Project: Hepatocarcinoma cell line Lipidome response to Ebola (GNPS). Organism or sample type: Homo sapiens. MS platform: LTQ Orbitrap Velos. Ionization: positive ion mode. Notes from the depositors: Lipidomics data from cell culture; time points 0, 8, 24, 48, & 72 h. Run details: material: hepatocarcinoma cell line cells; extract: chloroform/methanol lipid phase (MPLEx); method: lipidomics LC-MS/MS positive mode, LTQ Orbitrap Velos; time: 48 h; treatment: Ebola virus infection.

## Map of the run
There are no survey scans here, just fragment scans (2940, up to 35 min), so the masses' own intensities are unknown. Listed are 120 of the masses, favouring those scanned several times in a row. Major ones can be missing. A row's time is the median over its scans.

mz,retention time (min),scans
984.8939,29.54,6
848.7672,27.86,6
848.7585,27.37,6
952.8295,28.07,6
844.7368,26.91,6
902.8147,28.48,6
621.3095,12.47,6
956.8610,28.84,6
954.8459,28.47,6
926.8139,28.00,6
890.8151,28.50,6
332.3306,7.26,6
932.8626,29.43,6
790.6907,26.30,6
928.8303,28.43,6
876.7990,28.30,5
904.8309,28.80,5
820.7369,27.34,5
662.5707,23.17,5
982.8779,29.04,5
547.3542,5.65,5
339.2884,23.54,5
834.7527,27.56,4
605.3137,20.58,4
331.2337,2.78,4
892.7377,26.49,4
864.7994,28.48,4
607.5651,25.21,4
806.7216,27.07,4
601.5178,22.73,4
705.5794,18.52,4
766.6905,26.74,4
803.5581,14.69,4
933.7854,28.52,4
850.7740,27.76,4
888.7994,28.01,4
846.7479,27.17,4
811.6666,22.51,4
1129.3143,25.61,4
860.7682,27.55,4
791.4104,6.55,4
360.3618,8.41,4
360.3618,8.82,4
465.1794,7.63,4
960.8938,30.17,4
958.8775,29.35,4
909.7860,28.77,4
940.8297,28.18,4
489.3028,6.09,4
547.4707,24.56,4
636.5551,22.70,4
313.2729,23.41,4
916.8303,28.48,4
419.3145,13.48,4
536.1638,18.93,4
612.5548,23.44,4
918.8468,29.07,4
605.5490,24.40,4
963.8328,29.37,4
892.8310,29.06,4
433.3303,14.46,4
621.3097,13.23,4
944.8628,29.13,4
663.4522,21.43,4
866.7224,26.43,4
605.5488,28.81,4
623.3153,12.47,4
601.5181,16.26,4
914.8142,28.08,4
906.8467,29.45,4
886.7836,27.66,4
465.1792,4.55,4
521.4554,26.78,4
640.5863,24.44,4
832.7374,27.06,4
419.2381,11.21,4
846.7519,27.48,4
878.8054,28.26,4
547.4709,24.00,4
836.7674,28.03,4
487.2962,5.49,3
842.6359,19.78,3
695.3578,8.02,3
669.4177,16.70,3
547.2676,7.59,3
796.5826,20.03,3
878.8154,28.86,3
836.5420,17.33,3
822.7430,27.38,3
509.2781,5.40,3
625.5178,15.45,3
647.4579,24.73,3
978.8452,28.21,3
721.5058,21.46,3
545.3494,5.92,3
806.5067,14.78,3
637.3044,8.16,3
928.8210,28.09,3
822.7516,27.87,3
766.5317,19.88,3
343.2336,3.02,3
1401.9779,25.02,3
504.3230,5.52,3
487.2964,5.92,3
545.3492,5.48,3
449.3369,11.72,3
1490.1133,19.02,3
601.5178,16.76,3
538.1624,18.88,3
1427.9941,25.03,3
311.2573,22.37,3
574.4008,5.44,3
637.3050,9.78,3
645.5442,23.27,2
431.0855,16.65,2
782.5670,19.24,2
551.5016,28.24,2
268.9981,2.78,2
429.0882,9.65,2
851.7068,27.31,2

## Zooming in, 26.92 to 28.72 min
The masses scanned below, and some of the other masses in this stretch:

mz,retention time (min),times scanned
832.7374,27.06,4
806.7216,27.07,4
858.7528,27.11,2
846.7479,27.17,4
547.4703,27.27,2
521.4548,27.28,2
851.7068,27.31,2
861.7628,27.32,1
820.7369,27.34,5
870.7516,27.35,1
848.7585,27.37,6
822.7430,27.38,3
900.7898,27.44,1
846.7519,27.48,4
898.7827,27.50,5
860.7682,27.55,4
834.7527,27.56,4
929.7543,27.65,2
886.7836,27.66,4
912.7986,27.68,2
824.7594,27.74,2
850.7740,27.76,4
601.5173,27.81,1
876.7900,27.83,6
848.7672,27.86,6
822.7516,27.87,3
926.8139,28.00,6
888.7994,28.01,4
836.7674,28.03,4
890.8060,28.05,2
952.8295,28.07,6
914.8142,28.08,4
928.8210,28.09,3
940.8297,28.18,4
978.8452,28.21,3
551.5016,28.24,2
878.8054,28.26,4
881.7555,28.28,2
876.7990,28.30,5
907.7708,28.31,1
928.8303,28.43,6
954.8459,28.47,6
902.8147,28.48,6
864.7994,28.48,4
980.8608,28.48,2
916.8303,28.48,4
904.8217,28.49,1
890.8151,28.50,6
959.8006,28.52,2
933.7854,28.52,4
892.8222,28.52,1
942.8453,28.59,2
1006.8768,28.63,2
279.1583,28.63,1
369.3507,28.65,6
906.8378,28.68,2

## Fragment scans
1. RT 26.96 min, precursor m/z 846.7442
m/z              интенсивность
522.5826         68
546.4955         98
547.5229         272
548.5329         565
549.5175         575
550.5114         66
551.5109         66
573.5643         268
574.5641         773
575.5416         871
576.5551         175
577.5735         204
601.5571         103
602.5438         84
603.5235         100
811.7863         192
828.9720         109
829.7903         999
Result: Tentative composition C53H98NO6+. The selected precursor is its M+2 isotope peak.

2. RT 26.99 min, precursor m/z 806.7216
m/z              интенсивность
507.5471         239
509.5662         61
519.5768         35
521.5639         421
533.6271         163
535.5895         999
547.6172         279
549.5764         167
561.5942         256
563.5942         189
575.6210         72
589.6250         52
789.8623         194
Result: Tentative composition C50H96NO6+.

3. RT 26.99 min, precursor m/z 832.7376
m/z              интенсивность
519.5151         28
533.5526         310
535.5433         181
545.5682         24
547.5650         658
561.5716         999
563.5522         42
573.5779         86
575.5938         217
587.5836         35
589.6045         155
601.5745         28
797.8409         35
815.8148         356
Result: Tentative composition C52H98NO6+.

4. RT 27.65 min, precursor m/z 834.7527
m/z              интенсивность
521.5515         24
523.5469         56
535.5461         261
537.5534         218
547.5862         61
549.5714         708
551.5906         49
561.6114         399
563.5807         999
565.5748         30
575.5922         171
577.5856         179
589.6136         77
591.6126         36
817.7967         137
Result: Ion formula C52H100NO6+; adduct and structure open. A better scan would help confirm this.

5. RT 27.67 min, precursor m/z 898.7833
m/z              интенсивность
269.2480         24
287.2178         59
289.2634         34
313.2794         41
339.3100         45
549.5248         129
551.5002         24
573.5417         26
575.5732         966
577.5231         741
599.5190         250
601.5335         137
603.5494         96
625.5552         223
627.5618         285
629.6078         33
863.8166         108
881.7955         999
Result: Tentative composition C57H104NO6+.

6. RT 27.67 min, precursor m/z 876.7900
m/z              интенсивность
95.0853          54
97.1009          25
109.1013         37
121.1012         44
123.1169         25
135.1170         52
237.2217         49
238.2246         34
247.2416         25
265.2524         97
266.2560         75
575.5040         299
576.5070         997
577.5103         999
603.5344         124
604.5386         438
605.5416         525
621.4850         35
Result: Tentative composition C55H104NO6+. The selected precursor is its M+2 isotope peak.

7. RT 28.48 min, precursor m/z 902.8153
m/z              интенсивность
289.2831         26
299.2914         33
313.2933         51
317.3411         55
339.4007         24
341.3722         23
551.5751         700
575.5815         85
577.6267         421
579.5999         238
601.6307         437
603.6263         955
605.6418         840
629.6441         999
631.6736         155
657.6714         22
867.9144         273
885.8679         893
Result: Ion formula C57H108NO6+; adduct and structure open.

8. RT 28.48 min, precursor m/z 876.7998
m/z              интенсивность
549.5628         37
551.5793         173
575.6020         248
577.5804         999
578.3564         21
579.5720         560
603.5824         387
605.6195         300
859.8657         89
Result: Ion formula C55H106NO6+; adduct and structure open. Likely class: Glycerolipids. A better scan would help confirm this.
Annotated peaks:
579.5720: C38H75O3+

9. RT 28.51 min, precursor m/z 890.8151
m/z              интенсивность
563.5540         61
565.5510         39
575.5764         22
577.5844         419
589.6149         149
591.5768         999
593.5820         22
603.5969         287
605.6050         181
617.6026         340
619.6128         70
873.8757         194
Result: Tentative composition C56H108NO6+. A better scan would help confirm this.

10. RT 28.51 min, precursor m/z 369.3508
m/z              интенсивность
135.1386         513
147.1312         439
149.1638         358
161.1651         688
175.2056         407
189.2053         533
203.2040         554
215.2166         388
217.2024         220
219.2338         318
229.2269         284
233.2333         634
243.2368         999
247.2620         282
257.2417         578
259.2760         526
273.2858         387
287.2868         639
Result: Ion formula C27H45+; adduct and structure open. A better scan would help confirm this. Much of the strong signal is not assigned to this ion.

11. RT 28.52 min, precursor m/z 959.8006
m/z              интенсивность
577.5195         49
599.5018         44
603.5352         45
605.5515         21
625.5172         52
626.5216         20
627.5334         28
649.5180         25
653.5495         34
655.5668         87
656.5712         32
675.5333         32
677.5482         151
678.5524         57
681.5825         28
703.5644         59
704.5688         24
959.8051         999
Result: Tentative composition C61H108NaO6+.
Annotated peaks:
577.5195: C37H69O4+
603.5352: C39H71O4+
605.5515: C39H73O4+
655.5668: C43H75O4+
675.5333: C43H72NaO4+
681.5825: C45H77O4+
703.5644: C45H76NaO4+
959.8051: precursor

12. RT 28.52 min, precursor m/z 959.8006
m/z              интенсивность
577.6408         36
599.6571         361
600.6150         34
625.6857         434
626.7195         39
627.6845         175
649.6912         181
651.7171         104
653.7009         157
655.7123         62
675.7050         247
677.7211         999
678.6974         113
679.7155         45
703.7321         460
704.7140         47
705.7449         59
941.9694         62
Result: Tentative composition C61H108NaO6+. This ion alone may not settle the call.

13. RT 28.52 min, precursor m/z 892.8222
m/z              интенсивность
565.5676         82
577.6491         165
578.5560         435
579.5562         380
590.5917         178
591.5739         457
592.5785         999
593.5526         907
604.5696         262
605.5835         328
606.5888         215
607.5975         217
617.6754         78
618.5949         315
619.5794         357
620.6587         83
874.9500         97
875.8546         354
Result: Tentative composition C56H108NO6+. The selected precursor is its M+2 isotope peak.

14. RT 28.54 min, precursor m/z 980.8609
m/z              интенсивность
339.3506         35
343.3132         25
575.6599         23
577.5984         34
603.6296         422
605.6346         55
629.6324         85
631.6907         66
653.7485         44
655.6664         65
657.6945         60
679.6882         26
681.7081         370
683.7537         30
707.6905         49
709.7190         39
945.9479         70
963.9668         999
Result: Tentative composition C63H114NO6+. Much of the strong signal is not assigned to this ion.

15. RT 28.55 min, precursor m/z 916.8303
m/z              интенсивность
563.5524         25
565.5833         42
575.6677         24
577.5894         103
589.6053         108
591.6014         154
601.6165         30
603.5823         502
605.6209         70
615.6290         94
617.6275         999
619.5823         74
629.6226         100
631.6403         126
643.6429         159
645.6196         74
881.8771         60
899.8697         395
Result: Tentative composition C58H110NO6+.

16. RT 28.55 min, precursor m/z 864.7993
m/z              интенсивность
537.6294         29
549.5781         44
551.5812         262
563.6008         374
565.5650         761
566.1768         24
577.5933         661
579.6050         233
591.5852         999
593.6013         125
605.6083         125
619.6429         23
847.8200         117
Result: Tentative composition C54H106NO6+. A better scan would help confirm this.

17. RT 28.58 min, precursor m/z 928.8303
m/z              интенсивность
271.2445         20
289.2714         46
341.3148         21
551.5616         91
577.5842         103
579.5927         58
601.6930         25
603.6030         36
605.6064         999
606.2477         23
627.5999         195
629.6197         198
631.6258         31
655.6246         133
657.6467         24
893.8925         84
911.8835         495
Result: Tentative composition C59H110NO6+.

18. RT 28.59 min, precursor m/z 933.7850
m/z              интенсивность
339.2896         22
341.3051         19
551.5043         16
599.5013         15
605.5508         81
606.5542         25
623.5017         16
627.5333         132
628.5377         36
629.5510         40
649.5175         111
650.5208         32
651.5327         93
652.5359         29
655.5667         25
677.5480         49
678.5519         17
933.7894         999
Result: Tentative composition C59H106NaO6+.
Annotated peaks:
339.2896: C21H39O3+
341.3051: C21H41O3+
551.5043: C35H67O4+
605.5508: C39H73O4+
629.5510: C41H73O4+
649.5175: C41H70NaO4+
655.5667: C43H75O4+
677.5480: C43H74NaO4+
933.7894: precursor

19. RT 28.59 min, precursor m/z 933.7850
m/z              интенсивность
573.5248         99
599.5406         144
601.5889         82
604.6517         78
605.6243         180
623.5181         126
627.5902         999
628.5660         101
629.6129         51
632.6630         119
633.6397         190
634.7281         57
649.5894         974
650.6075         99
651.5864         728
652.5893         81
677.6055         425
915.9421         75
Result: Likely formula C59H106O6 ([M+Na]+, ion C59H106NaO6+). Likely class: Glycerolipids. A better scan would help confirm this.
Annotated peaks:
573.5248: C38H69O3+
599.5406: C40H71O3+
601.5889: C39H78NaO2+
605.6243: C41H81O2+
627.5902: C39H79O5+

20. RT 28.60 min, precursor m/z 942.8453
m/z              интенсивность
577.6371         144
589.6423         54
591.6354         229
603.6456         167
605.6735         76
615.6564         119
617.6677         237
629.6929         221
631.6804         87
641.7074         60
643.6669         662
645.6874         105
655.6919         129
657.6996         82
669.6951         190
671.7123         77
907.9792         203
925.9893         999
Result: Tentative composition C60H112NO6+.

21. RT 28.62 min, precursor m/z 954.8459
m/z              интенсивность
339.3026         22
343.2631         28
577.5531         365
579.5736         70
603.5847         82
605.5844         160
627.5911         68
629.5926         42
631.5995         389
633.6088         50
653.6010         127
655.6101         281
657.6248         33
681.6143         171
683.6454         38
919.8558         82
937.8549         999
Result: Ion formula C61H112NO6+; adduct and structure open. A better scan would help confirm this.

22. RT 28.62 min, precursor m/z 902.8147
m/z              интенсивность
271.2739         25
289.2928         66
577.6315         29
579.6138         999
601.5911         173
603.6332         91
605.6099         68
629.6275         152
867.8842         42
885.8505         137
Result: Ion formula C57H108NO6+; adduct and structure open.

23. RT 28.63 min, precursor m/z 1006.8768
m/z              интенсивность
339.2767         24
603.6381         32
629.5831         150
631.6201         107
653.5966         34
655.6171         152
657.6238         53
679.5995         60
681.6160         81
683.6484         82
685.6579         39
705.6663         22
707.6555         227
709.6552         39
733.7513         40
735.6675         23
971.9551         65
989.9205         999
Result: Tentative composition C65H116NO6+. Much of the strong signal is not assigned to this ion.

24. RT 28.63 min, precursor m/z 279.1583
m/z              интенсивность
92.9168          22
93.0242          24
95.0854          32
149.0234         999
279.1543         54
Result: Likely formula C16H22O4 ([M+H]+, ion C16H23O4+). Likely class: Benzene and substituted derivatives.
Annotated peaks:
149.0234: C8H5O3+
Candidates for C16H22O4 [M+H]+, with the chance of each:
Dibutyl phthalate, CCCCOC(=O)c1ccccc1C(=O)OCCCC: 0.32
Octyl hydrogen phthalate, CCCCCCCCOC(=O)c1ccccc1C(=O)O: 0.08
Diisobutyl phthalate, CC(C)COC(=O)c1ccccc1C(=O)OCC(C)C: 0.07
not listed: 0.53

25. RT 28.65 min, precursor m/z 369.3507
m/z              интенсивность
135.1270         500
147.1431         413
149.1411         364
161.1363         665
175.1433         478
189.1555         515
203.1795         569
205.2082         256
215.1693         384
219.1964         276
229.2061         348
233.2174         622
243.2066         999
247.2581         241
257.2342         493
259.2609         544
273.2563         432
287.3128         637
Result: Tentative composition C27H45+. A better scan would help confirm this. Much of the strong signal is not assigned to this ion.

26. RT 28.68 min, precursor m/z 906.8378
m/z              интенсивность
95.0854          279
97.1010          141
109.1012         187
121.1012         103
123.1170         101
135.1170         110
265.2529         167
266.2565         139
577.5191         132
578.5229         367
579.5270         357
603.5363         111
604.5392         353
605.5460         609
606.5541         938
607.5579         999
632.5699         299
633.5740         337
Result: Tentative composition C57H110NO6+. The selected precursor is its M+2 isotope peak.

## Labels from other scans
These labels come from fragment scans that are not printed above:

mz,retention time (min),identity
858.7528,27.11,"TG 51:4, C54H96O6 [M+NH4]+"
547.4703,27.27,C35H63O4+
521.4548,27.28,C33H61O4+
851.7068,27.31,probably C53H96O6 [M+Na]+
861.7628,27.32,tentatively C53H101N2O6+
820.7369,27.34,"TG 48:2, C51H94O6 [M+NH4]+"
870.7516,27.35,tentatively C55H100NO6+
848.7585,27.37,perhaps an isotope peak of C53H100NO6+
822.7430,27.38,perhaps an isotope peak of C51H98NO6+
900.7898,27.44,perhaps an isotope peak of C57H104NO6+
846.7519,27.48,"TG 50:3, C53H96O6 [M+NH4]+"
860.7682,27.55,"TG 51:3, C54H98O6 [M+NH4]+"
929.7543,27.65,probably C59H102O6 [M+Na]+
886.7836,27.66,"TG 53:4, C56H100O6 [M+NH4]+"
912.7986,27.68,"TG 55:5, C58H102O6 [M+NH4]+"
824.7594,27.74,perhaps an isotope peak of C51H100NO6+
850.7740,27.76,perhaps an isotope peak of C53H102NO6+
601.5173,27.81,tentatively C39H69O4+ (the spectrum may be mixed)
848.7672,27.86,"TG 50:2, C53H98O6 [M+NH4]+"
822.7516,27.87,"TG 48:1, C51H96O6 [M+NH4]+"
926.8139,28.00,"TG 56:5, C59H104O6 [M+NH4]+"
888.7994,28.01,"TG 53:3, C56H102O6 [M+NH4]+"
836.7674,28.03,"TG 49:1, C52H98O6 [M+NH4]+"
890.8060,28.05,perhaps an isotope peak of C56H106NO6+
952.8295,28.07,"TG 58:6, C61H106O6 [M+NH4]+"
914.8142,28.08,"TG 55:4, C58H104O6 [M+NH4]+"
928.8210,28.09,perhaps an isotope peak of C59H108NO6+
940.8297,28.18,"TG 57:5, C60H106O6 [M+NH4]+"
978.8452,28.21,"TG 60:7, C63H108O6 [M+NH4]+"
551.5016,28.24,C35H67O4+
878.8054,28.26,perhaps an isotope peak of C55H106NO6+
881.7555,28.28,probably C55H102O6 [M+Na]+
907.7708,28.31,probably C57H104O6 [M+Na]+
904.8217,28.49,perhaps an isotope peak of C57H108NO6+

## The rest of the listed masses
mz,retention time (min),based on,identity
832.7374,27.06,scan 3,tentatively C52H98NO6+
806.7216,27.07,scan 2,tentatively C50H96NO6+
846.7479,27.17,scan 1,perhaps an isotope peak of C53H98NO6+
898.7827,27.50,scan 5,tentatively C57H104NO6+
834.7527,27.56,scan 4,probably C52H100NO6+
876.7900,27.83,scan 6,perhaps an isotope peak of C55H104NO6+
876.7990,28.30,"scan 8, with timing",probably [M+NH4]+ of the molecule that gives 881.7555 (C55H102O6)
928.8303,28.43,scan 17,tentatively C59H110NO6+
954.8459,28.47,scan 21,probably C61H112NO6+
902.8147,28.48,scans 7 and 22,probably C57H108NO6+
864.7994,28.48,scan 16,tentatively C54H106NO6+
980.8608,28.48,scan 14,tentatively C63H114NO6+ (the spectrum may be mixed)
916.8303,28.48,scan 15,tentatively C58H110NO6+
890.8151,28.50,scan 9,tentatively C56H108NO6+
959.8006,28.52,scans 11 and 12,tentatively C61H108NaO6+
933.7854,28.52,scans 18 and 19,probably C59H106O6 [M+Na]+
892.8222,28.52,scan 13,perhaps an isotope peak of C56H108NO6+
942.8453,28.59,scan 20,tentatively C60H112NO6+
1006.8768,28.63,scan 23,tentatively C65H116NO6+ (the spectrum may be mixed)
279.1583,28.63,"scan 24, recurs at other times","probably C16H22O4 [M+H]+ (perhaps background, or a peak's tail)"
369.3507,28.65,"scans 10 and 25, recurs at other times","probably C27H45+ (the spectrum may be mixed) (perhaps background, or a peak's tail)"
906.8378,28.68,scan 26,perhaps an isotope peak of C57H110NO6+

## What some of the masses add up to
- At 28.28 min, 2 masses probably come from one molecule, C55H102O6: 881.7555 [M+Na]+ and 876.7990 [M+NH4]+.